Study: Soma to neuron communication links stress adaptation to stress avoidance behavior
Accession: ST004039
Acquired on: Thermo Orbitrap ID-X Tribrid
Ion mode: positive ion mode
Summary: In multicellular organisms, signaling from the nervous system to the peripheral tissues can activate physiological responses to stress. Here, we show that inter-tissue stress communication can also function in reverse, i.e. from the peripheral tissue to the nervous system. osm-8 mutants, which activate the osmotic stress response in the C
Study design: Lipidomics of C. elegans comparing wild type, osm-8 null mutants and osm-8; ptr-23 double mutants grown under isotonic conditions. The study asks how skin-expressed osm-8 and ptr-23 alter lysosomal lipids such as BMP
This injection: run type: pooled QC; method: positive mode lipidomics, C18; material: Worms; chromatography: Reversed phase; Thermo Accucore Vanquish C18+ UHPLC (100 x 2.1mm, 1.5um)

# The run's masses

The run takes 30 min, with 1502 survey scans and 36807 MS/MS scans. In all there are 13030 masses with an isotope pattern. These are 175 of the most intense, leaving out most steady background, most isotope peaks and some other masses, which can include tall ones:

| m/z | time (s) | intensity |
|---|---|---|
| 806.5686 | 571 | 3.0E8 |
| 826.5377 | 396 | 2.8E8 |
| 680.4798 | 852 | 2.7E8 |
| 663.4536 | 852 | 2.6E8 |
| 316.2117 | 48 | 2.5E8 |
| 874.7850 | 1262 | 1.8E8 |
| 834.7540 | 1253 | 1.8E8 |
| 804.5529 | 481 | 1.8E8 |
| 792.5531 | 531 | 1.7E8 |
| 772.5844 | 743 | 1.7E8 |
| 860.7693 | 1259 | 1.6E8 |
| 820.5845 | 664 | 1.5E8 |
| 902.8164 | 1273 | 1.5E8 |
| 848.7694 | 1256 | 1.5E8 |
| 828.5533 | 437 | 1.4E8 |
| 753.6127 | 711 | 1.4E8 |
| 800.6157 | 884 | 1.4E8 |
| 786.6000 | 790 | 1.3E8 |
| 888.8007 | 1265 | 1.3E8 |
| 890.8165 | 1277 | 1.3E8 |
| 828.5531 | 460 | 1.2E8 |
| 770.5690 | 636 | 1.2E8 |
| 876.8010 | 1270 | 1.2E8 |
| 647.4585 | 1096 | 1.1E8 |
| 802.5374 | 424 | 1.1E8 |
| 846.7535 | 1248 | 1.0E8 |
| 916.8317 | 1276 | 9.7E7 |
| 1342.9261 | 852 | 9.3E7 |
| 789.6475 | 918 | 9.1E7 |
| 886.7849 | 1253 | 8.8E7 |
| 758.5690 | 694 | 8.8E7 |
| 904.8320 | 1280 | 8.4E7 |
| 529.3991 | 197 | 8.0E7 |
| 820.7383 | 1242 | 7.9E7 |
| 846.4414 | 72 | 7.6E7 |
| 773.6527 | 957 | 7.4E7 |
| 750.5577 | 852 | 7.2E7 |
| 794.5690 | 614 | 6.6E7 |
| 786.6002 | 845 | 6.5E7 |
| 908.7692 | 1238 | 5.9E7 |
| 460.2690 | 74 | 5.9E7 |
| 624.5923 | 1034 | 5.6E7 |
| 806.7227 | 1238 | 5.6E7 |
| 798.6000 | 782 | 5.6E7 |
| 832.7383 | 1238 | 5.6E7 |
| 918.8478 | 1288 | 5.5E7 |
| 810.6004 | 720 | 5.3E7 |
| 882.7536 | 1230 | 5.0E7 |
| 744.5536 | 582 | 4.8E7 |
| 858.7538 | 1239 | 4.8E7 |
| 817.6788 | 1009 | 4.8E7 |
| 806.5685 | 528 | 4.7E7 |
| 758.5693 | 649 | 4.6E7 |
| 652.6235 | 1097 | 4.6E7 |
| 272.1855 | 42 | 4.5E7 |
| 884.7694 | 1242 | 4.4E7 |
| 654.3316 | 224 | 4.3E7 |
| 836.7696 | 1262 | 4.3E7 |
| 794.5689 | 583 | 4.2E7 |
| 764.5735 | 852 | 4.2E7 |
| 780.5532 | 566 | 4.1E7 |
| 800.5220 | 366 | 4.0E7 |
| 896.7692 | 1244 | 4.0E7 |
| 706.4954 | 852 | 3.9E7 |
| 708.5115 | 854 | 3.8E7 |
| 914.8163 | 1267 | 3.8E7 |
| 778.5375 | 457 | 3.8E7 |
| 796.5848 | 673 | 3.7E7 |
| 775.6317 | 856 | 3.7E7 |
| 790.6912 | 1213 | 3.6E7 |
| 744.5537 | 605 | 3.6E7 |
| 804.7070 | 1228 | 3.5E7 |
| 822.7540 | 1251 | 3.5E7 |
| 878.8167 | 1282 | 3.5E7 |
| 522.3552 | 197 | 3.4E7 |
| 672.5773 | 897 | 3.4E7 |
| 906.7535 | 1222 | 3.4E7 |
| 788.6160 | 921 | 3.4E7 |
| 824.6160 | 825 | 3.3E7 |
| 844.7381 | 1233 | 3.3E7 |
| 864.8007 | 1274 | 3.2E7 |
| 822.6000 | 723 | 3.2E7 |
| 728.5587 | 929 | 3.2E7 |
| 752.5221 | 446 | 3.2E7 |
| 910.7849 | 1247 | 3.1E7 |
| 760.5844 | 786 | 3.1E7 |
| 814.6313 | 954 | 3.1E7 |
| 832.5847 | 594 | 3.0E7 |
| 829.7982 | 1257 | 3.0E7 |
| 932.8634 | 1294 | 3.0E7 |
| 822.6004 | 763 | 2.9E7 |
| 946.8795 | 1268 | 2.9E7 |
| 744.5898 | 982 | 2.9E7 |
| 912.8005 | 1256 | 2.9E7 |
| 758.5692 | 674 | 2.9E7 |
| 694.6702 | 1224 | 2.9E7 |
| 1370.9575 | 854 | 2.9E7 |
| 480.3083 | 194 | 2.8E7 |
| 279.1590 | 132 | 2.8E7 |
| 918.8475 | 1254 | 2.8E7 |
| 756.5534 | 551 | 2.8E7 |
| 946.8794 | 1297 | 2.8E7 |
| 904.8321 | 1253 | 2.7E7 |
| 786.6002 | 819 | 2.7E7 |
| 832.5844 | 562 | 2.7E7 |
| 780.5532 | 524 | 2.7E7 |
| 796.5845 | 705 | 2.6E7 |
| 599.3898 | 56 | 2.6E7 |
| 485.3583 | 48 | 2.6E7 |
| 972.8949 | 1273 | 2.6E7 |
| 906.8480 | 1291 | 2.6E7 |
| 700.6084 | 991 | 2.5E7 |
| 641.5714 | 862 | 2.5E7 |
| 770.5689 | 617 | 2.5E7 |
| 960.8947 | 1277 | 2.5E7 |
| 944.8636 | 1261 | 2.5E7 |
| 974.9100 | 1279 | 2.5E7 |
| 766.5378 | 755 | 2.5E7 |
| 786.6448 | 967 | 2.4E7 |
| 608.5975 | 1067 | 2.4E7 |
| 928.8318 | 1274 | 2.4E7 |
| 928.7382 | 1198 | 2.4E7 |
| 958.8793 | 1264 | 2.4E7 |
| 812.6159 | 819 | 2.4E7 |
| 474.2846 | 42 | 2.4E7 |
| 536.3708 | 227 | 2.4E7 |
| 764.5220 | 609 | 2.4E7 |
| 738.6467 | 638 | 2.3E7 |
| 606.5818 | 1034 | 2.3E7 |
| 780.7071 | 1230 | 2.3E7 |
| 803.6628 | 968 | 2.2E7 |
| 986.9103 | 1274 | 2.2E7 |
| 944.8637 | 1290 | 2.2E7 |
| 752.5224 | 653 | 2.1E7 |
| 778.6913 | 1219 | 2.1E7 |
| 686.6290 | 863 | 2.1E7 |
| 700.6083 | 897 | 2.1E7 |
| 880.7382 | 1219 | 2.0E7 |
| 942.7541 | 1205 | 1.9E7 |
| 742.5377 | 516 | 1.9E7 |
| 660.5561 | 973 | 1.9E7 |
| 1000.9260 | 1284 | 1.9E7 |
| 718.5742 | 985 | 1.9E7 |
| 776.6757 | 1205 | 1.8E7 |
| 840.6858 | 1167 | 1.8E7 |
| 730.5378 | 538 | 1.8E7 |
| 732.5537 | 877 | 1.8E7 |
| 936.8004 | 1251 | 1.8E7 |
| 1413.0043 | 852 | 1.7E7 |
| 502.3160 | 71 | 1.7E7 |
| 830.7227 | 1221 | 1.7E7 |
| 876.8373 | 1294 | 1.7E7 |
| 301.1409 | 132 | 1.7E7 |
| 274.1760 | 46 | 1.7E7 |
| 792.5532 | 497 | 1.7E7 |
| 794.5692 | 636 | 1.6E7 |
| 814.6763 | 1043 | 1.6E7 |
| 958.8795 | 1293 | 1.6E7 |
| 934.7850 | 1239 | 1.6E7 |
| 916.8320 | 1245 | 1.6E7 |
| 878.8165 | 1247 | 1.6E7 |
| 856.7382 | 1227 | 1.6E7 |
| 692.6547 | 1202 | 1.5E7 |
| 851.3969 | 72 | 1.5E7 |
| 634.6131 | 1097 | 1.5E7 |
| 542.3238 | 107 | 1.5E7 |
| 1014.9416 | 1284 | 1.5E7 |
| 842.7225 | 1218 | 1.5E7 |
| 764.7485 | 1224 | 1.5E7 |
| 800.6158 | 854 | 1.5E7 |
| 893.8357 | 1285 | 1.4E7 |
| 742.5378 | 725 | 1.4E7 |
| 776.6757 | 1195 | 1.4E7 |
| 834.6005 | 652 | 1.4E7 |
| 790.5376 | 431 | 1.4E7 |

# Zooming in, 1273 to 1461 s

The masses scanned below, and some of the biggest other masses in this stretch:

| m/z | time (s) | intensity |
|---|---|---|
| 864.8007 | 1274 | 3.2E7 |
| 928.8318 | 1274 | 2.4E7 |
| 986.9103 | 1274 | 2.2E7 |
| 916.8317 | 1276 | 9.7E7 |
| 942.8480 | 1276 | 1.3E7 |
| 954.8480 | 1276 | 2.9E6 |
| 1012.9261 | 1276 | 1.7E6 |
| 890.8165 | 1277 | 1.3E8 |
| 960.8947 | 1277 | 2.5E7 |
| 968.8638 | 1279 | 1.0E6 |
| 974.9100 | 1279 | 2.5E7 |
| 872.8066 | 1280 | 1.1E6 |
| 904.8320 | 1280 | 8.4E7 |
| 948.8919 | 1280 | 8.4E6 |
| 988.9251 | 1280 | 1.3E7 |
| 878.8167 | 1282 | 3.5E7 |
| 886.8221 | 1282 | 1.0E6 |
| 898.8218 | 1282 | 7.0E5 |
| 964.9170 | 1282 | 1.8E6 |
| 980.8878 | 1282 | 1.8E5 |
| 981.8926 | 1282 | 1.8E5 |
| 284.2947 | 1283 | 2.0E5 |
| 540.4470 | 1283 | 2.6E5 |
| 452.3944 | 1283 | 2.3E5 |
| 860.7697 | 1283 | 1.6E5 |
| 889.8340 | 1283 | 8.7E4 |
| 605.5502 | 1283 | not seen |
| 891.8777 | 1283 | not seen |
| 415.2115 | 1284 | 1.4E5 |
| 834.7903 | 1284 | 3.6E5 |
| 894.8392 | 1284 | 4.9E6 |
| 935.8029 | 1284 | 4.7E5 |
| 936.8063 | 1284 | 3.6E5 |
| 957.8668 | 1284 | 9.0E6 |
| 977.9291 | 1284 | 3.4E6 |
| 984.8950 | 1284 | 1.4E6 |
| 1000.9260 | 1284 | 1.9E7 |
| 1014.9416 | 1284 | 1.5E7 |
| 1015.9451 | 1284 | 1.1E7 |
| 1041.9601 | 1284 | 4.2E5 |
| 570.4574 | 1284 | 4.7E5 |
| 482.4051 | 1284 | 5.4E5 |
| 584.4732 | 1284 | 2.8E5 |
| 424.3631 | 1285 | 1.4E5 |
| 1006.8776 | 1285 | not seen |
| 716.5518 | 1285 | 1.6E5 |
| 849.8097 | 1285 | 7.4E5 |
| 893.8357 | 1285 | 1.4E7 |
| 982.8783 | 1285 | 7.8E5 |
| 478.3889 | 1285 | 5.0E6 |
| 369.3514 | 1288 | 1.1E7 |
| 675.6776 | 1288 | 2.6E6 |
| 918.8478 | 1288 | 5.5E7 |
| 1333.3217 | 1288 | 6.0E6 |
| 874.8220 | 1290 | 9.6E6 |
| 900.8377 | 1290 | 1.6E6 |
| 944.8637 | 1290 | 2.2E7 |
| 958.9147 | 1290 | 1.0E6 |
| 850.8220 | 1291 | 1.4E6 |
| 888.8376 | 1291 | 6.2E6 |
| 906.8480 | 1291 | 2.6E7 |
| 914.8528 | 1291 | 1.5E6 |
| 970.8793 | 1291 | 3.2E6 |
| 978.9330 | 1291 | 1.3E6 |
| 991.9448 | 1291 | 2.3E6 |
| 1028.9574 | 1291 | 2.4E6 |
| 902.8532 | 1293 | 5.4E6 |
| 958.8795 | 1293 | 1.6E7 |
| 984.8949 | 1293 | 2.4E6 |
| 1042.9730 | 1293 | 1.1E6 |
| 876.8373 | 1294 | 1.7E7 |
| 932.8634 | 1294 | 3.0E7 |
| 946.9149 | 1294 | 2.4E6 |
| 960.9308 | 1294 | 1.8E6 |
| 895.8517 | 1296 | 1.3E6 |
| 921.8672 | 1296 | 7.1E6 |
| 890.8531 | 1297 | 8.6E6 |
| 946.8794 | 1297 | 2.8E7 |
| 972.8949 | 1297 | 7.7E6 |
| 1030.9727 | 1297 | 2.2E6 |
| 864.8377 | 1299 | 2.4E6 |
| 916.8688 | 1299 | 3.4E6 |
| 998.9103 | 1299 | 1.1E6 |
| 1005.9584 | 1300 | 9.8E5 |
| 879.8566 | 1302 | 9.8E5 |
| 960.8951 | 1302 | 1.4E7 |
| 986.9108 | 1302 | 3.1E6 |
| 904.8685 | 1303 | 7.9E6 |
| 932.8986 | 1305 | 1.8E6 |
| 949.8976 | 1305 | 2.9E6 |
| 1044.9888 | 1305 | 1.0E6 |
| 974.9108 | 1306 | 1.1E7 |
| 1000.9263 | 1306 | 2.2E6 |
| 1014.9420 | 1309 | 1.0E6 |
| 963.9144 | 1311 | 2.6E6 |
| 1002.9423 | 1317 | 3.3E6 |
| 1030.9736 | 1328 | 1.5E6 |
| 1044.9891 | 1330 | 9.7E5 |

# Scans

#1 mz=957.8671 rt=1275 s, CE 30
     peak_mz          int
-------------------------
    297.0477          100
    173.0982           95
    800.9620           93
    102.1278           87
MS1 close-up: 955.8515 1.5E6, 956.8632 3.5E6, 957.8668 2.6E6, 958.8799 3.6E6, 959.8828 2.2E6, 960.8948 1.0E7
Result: Tentative composition C61H114NO6+. What was isolated is the M+1 isotope of that ion.

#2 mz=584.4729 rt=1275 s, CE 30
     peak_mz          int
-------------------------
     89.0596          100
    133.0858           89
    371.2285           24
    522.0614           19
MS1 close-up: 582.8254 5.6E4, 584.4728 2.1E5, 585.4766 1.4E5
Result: Tentatively CCCCCCCCCCCCCCOCCOCCOCCOCCOCCOCCOCCOCCO or a related isomer (C30H62O9, [M+NH4]+). Likely class: Organooxygen compounds.
Assigned peaks: m/z 89.0596 C4H9O2+ | m/z 133.0858 C6H13O3+

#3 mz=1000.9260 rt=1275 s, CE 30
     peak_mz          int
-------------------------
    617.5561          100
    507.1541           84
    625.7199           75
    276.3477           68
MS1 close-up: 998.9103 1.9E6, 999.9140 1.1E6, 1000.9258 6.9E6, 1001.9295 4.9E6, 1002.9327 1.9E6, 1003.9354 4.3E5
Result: Tentative composition C64H122NO6+.

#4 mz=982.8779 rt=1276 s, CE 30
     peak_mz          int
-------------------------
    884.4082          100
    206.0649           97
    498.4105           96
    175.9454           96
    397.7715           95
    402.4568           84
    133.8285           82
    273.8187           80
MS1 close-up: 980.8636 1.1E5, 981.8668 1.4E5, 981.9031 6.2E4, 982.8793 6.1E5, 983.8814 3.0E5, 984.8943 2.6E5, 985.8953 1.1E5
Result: Tentative composition C63H116NO6+. A better scan would help confirm this. Much of the strong signal is not assigned to this ion.

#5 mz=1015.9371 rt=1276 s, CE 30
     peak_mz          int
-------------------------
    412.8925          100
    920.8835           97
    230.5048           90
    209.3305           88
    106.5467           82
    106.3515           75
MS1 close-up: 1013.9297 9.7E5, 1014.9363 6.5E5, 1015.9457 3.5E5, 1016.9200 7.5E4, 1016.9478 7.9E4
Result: Tentative composition C64H123N2O6+. This ion alone may not settle the call. Much of the strong signal is not assigned to this ion.

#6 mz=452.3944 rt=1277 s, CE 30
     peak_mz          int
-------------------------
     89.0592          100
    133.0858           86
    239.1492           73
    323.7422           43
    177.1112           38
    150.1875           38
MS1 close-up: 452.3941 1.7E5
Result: [M+NH4]+ of C24H50O6; probably CCCCCCCCCCCCCCOCCOCCOCCOCCOCCO or a near isomer. Likely class: Organooxygen compounds.
Assigned peaks: m/z 239.1492 C10H23O6+

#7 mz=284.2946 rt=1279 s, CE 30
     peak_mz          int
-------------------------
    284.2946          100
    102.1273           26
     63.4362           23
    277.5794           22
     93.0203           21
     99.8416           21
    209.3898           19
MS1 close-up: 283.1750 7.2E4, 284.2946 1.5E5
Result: Ion formula C18H38NO+; adduct and structure open. A better scan would help confirm this.

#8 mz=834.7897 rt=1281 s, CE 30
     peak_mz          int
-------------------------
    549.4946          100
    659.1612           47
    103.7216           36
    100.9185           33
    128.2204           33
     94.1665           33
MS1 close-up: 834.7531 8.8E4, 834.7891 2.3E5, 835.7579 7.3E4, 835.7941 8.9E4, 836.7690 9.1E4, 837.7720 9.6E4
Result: Tentative composition C53H104NO5+. A better scan would help confirm this. Much of the strong signal is not assigned to this ion.

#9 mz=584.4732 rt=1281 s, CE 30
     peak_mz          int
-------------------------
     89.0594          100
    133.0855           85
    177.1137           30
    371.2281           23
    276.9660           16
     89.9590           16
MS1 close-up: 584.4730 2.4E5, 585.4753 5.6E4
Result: Ion formula C30H66NO9+; adduct and structure open. Likely class: Organooxygen compounds.
Assigned peaks: m/z 89.0594 C4H9O2+ | m/z 133.0855 C6H13O3+ | m/z 177.1137 C11H15NO+•

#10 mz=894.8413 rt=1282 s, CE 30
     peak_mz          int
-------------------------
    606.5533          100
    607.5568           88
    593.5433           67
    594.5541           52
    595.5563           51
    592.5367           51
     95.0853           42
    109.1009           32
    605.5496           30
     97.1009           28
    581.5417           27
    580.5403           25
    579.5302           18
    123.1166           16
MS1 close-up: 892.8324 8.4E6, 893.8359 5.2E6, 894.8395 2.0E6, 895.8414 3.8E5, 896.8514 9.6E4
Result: Ion formula C56H110NO6+; adduct and structure open. What was isolated is the M+2 isotope of that ion.

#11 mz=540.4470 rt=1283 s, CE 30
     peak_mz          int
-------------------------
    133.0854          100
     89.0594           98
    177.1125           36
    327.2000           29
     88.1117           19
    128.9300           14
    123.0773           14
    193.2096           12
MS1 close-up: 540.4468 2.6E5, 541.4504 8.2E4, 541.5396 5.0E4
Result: Tentatively CCCCCCCCCCCCCCOCCOCCOCCOCCOCCOCCOCCO or a related isomer (C28H58O8, [M+NH4]+). Likely class: Organooxygen compounds.
Assigned peaks: m/z 327.2000 C14H31O8+

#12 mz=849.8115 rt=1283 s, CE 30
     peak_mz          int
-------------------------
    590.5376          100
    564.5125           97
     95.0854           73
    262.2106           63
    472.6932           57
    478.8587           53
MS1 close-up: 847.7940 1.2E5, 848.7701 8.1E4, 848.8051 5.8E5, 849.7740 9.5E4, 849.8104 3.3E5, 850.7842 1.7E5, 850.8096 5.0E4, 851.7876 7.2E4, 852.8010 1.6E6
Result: Tentative composition C54H106NO5+. What was isolated is the M+1 isotope of that ion.

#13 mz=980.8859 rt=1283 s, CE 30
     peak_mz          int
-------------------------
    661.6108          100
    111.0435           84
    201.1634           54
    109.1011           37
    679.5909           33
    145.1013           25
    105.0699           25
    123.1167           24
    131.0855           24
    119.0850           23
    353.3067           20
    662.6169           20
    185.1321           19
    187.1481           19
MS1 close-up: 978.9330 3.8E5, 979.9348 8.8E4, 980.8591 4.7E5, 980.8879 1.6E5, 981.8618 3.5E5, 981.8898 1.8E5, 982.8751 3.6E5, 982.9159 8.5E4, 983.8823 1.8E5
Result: Ion formula C60H118NO8+; adduct and structure open. A better scan would help confirm this. The spectrum may be mixed.
Assigned peaks: m/z 105.0699 C8H9+ | m/z 109.1011 C8H13+ | m/z 111.0435 C6H7O2+ | m/z 119.0850 C9H11+ | m/z 123.1167 C9H15+ | m/z 131.0855 C10H11+ | m/z 145.1013 C11H13+ | m/z 185.1321 C14H17+ | m/z 187.1481 C14H19+ | m/z 201.1634 C15H21+ | m/z 353.3067 C25H39N+• | m/z 661.6108 C43H81O4+

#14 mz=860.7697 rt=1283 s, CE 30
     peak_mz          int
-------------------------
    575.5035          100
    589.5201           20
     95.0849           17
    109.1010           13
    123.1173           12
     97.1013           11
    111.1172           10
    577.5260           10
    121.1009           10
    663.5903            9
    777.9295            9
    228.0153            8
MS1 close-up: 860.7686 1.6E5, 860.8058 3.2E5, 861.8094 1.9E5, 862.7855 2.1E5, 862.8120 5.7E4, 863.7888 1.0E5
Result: C54H102NO6+; most likely C54H98O6 as [M+NH4]+. No structure assigned.
Assigned peaks: m/z 95.0849 C7H11+ | m/z 97.1013 C7H13+ | m/z 109.1010 C8H13+ | m/z 111.1172 C8H15+ | m/z 121.1009 C9H13+ | m/z 123.1173 C9H15+ | m/z 575.5035 C37H67O4+ | m/z 663.5903 C42H79O5+

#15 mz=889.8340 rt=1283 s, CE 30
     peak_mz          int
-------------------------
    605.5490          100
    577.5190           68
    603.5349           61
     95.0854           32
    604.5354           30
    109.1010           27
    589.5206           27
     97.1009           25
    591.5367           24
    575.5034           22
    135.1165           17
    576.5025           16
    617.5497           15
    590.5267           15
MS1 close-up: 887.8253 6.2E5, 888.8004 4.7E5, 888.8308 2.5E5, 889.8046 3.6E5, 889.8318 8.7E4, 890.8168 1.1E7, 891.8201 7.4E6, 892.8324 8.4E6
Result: Tentative composition C56H109N2O5+. The spectrum may be mixed.
Assigned peaks: m/z 95.0854 C7H11+ | m/z 97.1009 C7H13+ | m/z 109.1010 C8H13+ | m/z 135.1165 C10H15+ | m/z 575.5034 C37H67O4+ | m/z 577.5190 C37H69O4+ | m/z 590.5267 C38H70O4+• | m/z 603.5349 C39H71O4+ | m/z 605.5490 C39H73O4+ | m/z 617.5497 C40H73O4+

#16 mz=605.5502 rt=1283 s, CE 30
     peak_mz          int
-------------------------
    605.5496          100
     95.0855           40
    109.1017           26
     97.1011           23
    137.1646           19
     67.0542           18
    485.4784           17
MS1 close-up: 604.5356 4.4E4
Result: Tentative composition C39H73O4+.
Assigned peaks: m/z 67.0542 C5H7+ | m/z 95.0855 C7H11+ | m/z 97.1011 C7H13+ | m/z 109.1017 C8H13+ | m/z 605.5496 C39H73O4+ (precursor)

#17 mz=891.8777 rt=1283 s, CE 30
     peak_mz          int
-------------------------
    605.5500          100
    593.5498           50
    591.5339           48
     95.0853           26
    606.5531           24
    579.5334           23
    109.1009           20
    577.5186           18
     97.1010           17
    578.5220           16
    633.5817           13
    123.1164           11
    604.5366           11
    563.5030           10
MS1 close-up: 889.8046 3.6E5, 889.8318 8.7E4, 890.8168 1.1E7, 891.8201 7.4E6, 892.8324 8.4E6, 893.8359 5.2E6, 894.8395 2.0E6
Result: Low-mass fragments fit 123.1164 C9H15+, 109.1009 C8H13+, 97.1010 C7H13+, 95.0853 C7H11+. No formula scored well. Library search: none.

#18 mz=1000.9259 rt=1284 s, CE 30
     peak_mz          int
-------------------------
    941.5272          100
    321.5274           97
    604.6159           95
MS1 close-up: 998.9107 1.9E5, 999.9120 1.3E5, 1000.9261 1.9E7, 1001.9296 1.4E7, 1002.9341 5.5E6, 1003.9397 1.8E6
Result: Tentative composition C64H122NO6+. A better scan would help confirm this. Much of the strong signal is not assigned to this ion.

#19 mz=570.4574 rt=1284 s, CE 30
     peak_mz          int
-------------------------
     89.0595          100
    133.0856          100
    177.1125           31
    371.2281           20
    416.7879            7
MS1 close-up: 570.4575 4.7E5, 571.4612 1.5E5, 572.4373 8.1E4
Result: C29H64NO9+; most likely C29H60O9 as [M+NH4]+. No structure assigned. Likely class: Organooxygen compounds.
Candidates for C29H60O9 [M+NH4]+, with the chance of each: CCCCCCCCCCCC(C)OCCOCCOCCOCCOCCOCCOCCOCCO 26% | CCCCCCCCCCCCCOCCOCCOCCOCCOCCOCCOCCOCCO 14% | CCCCCCCCCCC(CC)OCCOCCOCCOCCOCCOCCOCCOCCO (in silico) 4% | CCCCCCC(CCCCCC)OCCOCCOCCOCCOCCOCCOCCOCCO (in silico) 3% | other 53%
Assigned peaks: m/z 89.0595 C4H9O2+ | m/z 133.0856 C6H13O3+ | m/z 177.1125 C8H17O4+

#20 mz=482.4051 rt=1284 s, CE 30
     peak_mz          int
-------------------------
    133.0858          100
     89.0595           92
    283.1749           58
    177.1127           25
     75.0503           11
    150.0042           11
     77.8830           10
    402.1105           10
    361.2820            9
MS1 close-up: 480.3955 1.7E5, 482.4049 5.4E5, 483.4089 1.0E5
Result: C25H56NO7+; most likely C25H52O7 as [M+NH4]+. No structure assigned. Likely class: Organooxygen compounds.
Candidates for C25H52O7 [M+NH4]+, with the chance of each: CCCCCCCCCCCCCOCCOCCOCCOCCOCCOCCO 28% | CCCCCCCCCCCC(C)OCCOCCOCCOCCOCCOCCO (in silico) 6% | other 66%
Assigned peaks: m/z 283.1749 C12H27O7+

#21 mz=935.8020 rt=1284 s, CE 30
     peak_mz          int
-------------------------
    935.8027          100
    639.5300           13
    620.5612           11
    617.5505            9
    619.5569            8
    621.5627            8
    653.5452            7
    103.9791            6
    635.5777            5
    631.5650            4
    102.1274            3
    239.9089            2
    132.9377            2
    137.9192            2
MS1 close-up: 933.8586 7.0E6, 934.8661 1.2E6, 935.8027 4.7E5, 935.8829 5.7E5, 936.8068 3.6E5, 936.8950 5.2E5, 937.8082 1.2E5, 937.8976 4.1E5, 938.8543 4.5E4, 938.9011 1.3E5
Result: C59H108NaO6+; most likely C59H108O6 as [M+Na]+. No structure assigned. The spectrum may be mixed.

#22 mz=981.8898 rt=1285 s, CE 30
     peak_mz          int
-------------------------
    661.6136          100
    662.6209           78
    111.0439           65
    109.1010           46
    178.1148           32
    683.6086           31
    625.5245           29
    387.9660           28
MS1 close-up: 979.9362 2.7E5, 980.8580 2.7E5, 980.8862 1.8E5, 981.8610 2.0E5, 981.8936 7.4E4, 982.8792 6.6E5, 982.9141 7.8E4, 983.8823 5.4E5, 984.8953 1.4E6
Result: Tentatively CCCCCCCCCCCCCCCCCC(=O)OCC(O)C1OCC(OC(=O)CCCCCCCCCCCCCCCCC)C1OC(=O)CCCCCCCCCCCCCCCCC or a related isomer (C60H114O8, [M+NH4]+). What was isolated is the M+1 isotope of that ion. The spectrum may be mixed.

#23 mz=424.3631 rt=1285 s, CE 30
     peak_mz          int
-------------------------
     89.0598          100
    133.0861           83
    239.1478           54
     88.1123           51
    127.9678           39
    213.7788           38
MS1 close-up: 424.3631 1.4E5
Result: Ion formula C22H50NO6+; adduct and structure open. Likely class: Organooxygen compounds.
Assigned peaks: m/z 239.1478 C10H23O6+

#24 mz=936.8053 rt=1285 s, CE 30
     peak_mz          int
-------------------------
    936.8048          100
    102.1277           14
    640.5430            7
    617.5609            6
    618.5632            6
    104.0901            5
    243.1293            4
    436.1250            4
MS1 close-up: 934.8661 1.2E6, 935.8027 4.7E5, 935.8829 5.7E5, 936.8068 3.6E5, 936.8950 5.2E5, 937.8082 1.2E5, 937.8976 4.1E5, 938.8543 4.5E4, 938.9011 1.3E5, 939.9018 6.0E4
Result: Tentative composition C59H108NaO6+. What was isolated is the M+1 isotope of that ion. The spectrum may be mixed.

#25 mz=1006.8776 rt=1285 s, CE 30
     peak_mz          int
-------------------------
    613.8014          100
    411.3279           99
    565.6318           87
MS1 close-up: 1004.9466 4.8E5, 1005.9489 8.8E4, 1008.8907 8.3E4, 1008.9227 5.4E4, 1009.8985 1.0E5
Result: Tentative composition C65H116NO6+. A better scan would help confirm this.

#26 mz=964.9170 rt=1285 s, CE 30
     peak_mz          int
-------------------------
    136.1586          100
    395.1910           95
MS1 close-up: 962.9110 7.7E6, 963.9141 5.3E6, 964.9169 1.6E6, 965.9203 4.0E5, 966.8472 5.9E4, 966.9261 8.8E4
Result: Tentative composition C61H120NO6+. What was isolated is the M+2 isotope of that ion.

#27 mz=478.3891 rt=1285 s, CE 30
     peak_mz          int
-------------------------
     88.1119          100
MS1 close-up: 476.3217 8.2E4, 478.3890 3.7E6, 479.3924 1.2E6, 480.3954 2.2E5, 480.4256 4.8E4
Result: Ion formula C29H52NO4+; adduct and structure open. Likely class: Steroids and steroid derivatives.
Assigned peaks: m/z 88.1119 C5H14N+

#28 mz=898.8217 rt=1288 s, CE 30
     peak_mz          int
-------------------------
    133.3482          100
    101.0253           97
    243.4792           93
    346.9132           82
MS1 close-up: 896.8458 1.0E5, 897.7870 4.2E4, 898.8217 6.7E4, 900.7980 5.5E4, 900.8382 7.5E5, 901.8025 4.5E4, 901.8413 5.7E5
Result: Tentative composition C58H108NO5+. This ion alone may not settle the call.

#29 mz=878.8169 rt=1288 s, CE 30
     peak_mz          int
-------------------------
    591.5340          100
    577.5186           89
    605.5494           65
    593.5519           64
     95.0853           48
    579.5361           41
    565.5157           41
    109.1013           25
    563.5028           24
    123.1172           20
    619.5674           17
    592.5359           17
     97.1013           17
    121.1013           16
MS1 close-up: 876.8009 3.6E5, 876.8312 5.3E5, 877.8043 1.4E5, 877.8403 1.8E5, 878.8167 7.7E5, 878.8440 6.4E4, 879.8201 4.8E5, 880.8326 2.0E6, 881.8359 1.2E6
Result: [M+NH4]+ of TG 52:1, C55H104O6 (rule-based lipid annotation).
Assigned peaks: m/z 95.0853 C7H11+ | m/z 97.1013 C7H13+ | m/z 109.1013 C8H13+ | m/z 121.1013 C9H13+ | m/z 123.1172 C9H15+ | m/z 563.5028 C36H67O4+ | m/z 577.5186 C37H69O4+ | m/z 591.5340 C38H71O4+ | m/z 605.5494 C39H73O4+

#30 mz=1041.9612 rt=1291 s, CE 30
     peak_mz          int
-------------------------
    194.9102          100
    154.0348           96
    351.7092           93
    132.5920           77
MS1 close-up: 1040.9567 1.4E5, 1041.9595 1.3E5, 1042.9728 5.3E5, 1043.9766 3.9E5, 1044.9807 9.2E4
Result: Tentative composition C67H126NO6+. What was isolated is the M+1 isotope of that ion.

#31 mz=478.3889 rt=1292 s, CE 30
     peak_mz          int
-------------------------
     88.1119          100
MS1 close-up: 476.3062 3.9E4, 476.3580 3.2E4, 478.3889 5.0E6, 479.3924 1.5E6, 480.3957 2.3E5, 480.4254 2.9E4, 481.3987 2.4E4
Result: Ion formula C29H52NO4+; adduct and structure open.
Assigned peaks: m/z 88.1119 C5H14N+

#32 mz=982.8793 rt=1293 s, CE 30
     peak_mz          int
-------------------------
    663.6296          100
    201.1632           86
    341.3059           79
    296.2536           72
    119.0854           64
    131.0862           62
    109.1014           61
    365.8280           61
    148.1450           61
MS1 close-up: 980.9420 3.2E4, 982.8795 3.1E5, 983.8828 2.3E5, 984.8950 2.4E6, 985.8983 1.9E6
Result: Ion formula C63H116NO6+; adduct and structure open.
Assigned peaks: m/z 109.1014 C8H13+ | m/z 119.0854 C9H11+ | m/z 131.0862 C10H11+ | m/z 201.1632 C15H21+ | m/z 663.6296 C46H81NO+•

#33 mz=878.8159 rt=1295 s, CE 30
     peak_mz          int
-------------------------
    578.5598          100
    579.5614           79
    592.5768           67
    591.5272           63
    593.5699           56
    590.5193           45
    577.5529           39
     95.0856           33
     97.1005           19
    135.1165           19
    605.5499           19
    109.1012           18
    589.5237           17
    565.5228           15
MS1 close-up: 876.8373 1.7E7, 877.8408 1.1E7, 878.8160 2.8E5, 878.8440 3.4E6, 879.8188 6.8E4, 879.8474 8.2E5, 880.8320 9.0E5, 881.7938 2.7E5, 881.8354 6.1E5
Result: Tentative composition C55H108NO6+. The spectrum may be mixed.

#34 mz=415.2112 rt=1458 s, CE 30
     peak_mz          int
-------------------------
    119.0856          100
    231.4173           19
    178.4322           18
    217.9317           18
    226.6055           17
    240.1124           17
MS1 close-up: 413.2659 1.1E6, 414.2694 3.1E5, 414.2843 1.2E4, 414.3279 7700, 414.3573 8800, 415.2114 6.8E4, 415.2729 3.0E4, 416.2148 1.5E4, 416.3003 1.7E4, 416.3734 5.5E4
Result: Tentative composition C24H31O6+. A better scan would help confirm this.
Candidates, with the chance of each: Schizandrin, COc1cc2c(c(OC)c1OC)-c1c(cc(OC)c(OC)c1OC)CC(C)(O)C(C)C2 as [M+H-H2O]+ 21% | Dimethyldibenzylidene sorbitol, Cc1ccc(C2OC3COC(c4ccc(C)c(C)c4)OC3C(C(O)CO)O2)cc1C as [M+H]+ 5% | other 74%
Assigned peaks: m/z 119.0856 C9H11+

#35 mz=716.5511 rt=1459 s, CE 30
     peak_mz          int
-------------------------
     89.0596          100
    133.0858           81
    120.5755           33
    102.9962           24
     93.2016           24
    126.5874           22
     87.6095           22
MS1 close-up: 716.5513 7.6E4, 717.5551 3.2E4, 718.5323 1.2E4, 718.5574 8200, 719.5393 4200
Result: C36H78NO12+; most likely C36H74O12 as [M+NH4]+. No structure assigned.
Assigned peaks: m/z 89.0596 C4H9O2+ | m/z 133.0858 C6H13O3+

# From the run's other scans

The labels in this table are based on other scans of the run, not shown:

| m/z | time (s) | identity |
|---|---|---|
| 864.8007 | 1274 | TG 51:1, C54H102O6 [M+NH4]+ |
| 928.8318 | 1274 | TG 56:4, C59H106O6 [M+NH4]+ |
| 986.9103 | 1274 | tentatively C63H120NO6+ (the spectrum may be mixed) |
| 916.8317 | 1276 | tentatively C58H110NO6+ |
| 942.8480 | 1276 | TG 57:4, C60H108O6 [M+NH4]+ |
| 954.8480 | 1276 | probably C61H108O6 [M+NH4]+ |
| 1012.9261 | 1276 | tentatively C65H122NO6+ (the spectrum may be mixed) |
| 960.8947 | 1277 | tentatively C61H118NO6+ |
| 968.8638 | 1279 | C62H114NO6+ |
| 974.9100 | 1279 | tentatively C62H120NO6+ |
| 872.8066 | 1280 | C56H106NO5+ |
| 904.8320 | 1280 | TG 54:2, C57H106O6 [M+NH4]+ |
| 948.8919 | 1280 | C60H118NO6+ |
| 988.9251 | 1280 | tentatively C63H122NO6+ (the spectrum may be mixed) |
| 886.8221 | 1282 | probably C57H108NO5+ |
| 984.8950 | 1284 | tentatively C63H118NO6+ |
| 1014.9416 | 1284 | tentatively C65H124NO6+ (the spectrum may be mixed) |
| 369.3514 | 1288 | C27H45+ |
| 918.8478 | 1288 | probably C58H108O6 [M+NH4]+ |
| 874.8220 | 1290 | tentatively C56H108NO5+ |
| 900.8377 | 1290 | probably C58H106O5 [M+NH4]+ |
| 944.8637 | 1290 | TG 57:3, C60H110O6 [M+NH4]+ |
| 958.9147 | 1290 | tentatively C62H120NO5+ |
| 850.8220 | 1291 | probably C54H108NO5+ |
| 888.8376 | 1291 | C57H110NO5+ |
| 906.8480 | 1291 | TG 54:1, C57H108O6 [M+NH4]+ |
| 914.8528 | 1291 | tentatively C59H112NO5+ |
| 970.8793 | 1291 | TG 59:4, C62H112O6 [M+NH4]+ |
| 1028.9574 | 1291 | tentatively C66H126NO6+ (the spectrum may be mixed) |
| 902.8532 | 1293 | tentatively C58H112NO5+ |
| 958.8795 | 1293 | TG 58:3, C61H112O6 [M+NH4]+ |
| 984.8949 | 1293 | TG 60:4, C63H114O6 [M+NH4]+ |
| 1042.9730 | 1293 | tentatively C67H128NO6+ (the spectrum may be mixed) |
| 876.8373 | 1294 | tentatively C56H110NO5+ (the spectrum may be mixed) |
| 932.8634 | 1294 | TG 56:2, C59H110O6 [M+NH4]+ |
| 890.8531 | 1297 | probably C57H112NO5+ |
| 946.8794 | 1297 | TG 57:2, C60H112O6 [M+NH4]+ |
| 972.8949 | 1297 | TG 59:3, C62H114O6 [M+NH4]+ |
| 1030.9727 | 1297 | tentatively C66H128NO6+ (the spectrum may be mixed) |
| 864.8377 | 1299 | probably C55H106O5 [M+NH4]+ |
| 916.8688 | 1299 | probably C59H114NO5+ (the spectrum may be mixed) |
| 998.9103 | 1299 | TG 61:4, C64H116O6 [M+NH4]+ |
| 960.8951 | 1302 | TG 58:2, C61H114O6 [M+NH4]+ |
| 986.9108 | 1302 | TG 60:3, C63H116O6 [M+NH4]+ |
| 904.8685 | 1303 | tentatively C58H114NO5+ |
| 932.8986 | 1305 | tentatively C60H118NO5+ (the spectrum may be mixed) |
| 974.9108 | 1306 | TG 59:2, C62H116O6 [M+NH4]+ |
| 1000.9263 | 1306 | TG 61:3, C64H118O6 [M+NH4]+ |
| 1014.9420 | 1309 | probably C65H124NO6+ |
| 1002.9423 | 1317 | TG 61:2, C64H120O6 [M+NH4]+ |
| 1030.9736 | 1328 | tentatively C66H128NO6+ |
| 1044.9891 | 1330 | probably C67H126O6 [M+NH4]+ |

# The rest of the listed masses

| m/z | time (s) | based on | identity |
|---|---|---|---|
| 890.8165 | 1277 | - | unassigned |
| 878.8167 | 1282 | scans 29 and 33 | TG 52:1, C55H104O6 [M+NH4]+ |
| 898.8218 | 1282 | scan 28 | tentatively C58H108NO5+ |
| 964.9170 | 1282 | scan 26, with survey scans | probably an isotope peak of 963.9133 |
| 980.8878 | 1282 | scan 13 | probably C60H118NO8+ (the spectrum may be mixed) |
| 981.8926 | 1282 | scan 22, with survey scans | probably an isotope peak of 980.8878 |
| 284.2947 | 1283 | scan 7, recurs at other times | probably C18H38NO+ (perhaps background, or a peak's tail) |
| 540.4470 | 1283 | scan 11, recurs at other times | tentatively CCCCCCCCCCCCCCOCCOCCOCCOCCOCCOCCOCCO or an isomer, C28H58O8 [M+NH4]+, usually a lab contaminant (perhaps background, or a peak's tail) |
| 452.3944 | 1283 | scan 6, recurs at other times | likely CCCCCCCCCCCCCCOCCOCCOCCOCCOCCO or an isomer, C24H50O6 [M+NH4]+, usually a lab contaminant (perhaps background, or a peak's tail) |
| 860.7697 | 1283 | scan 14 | probably C54H98O6 [M+NH4]+ |
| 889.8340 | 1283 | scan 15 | tentatively C56H109N2O5+ (the spectrum may be mixed) |
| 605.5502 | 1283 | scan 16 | tentatively C39H73O4+ (not in the survey scan, so doubtful) |
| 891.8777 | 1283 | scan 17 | unassigned |
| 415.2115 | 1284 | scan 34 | tentatively C24H31O6+ |
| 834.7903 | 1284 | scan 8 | tentatively C53H104NO5+ (the spectrum may be mixed) |
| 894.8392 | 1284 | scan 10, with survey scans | probably an isotope peak of 893.8357 |
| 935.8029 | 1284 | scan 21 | probably C59H108O6 [M+Na]+ (the spectrum may be mixed) |
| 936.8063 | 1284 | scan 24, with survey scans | probably an isotope peak of 935.8029 |
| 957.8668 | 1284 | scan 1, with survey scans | probably an isotope peak of 956.8636 |
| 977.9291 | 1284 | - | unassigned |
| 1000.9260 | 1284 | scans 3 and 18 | tentatively C64H122NO6+ |
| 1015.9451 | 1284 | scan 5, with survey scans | probably an isotope peak of 1014.9416, and not the ion that its scan alone suggests |
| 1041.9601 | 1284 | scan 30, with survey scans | probably an isotope peak of 1040.9569 |
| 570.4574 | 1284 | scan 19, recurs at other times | probably C29H60O9 [M+NH4]+ (perhaps background, or a peak's tail) |
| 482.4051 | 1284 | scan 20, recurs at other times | probably C25H52O7 [M+NH4]+ (perhaps background, or a peak's tail) |
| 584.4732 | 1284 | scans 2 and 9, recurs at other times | tentatively CCCCCCCCCCCCCCOCCOCCOCCOCCOCCOCCOCCOCCO or an isomer, C30H62O9 [M+NH4]+, usually a lab contaminant (perhaps background, or a peak's tail) |
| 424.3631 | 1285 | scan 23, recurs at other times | C22H50NO6+ (perhaps background, or a peak's tail) |
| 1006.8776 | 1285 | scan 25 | tentatively C65H116NO6+ (not in the survey scan, so doubtful) |
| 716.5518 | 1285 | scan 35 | probably C36H74O12 [M+NH4]+ |
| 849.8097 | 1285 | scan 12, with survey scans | probably an isotope peak of 848.8060 |
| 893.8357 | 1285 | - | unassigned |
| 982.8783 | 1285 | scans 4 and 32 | tentatively C63H116NO6+ (the spectrum may be mixed) |
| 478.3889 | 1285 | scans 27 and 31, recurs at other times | C29H52NO4+ (perhaps background, or a peak's tail) |
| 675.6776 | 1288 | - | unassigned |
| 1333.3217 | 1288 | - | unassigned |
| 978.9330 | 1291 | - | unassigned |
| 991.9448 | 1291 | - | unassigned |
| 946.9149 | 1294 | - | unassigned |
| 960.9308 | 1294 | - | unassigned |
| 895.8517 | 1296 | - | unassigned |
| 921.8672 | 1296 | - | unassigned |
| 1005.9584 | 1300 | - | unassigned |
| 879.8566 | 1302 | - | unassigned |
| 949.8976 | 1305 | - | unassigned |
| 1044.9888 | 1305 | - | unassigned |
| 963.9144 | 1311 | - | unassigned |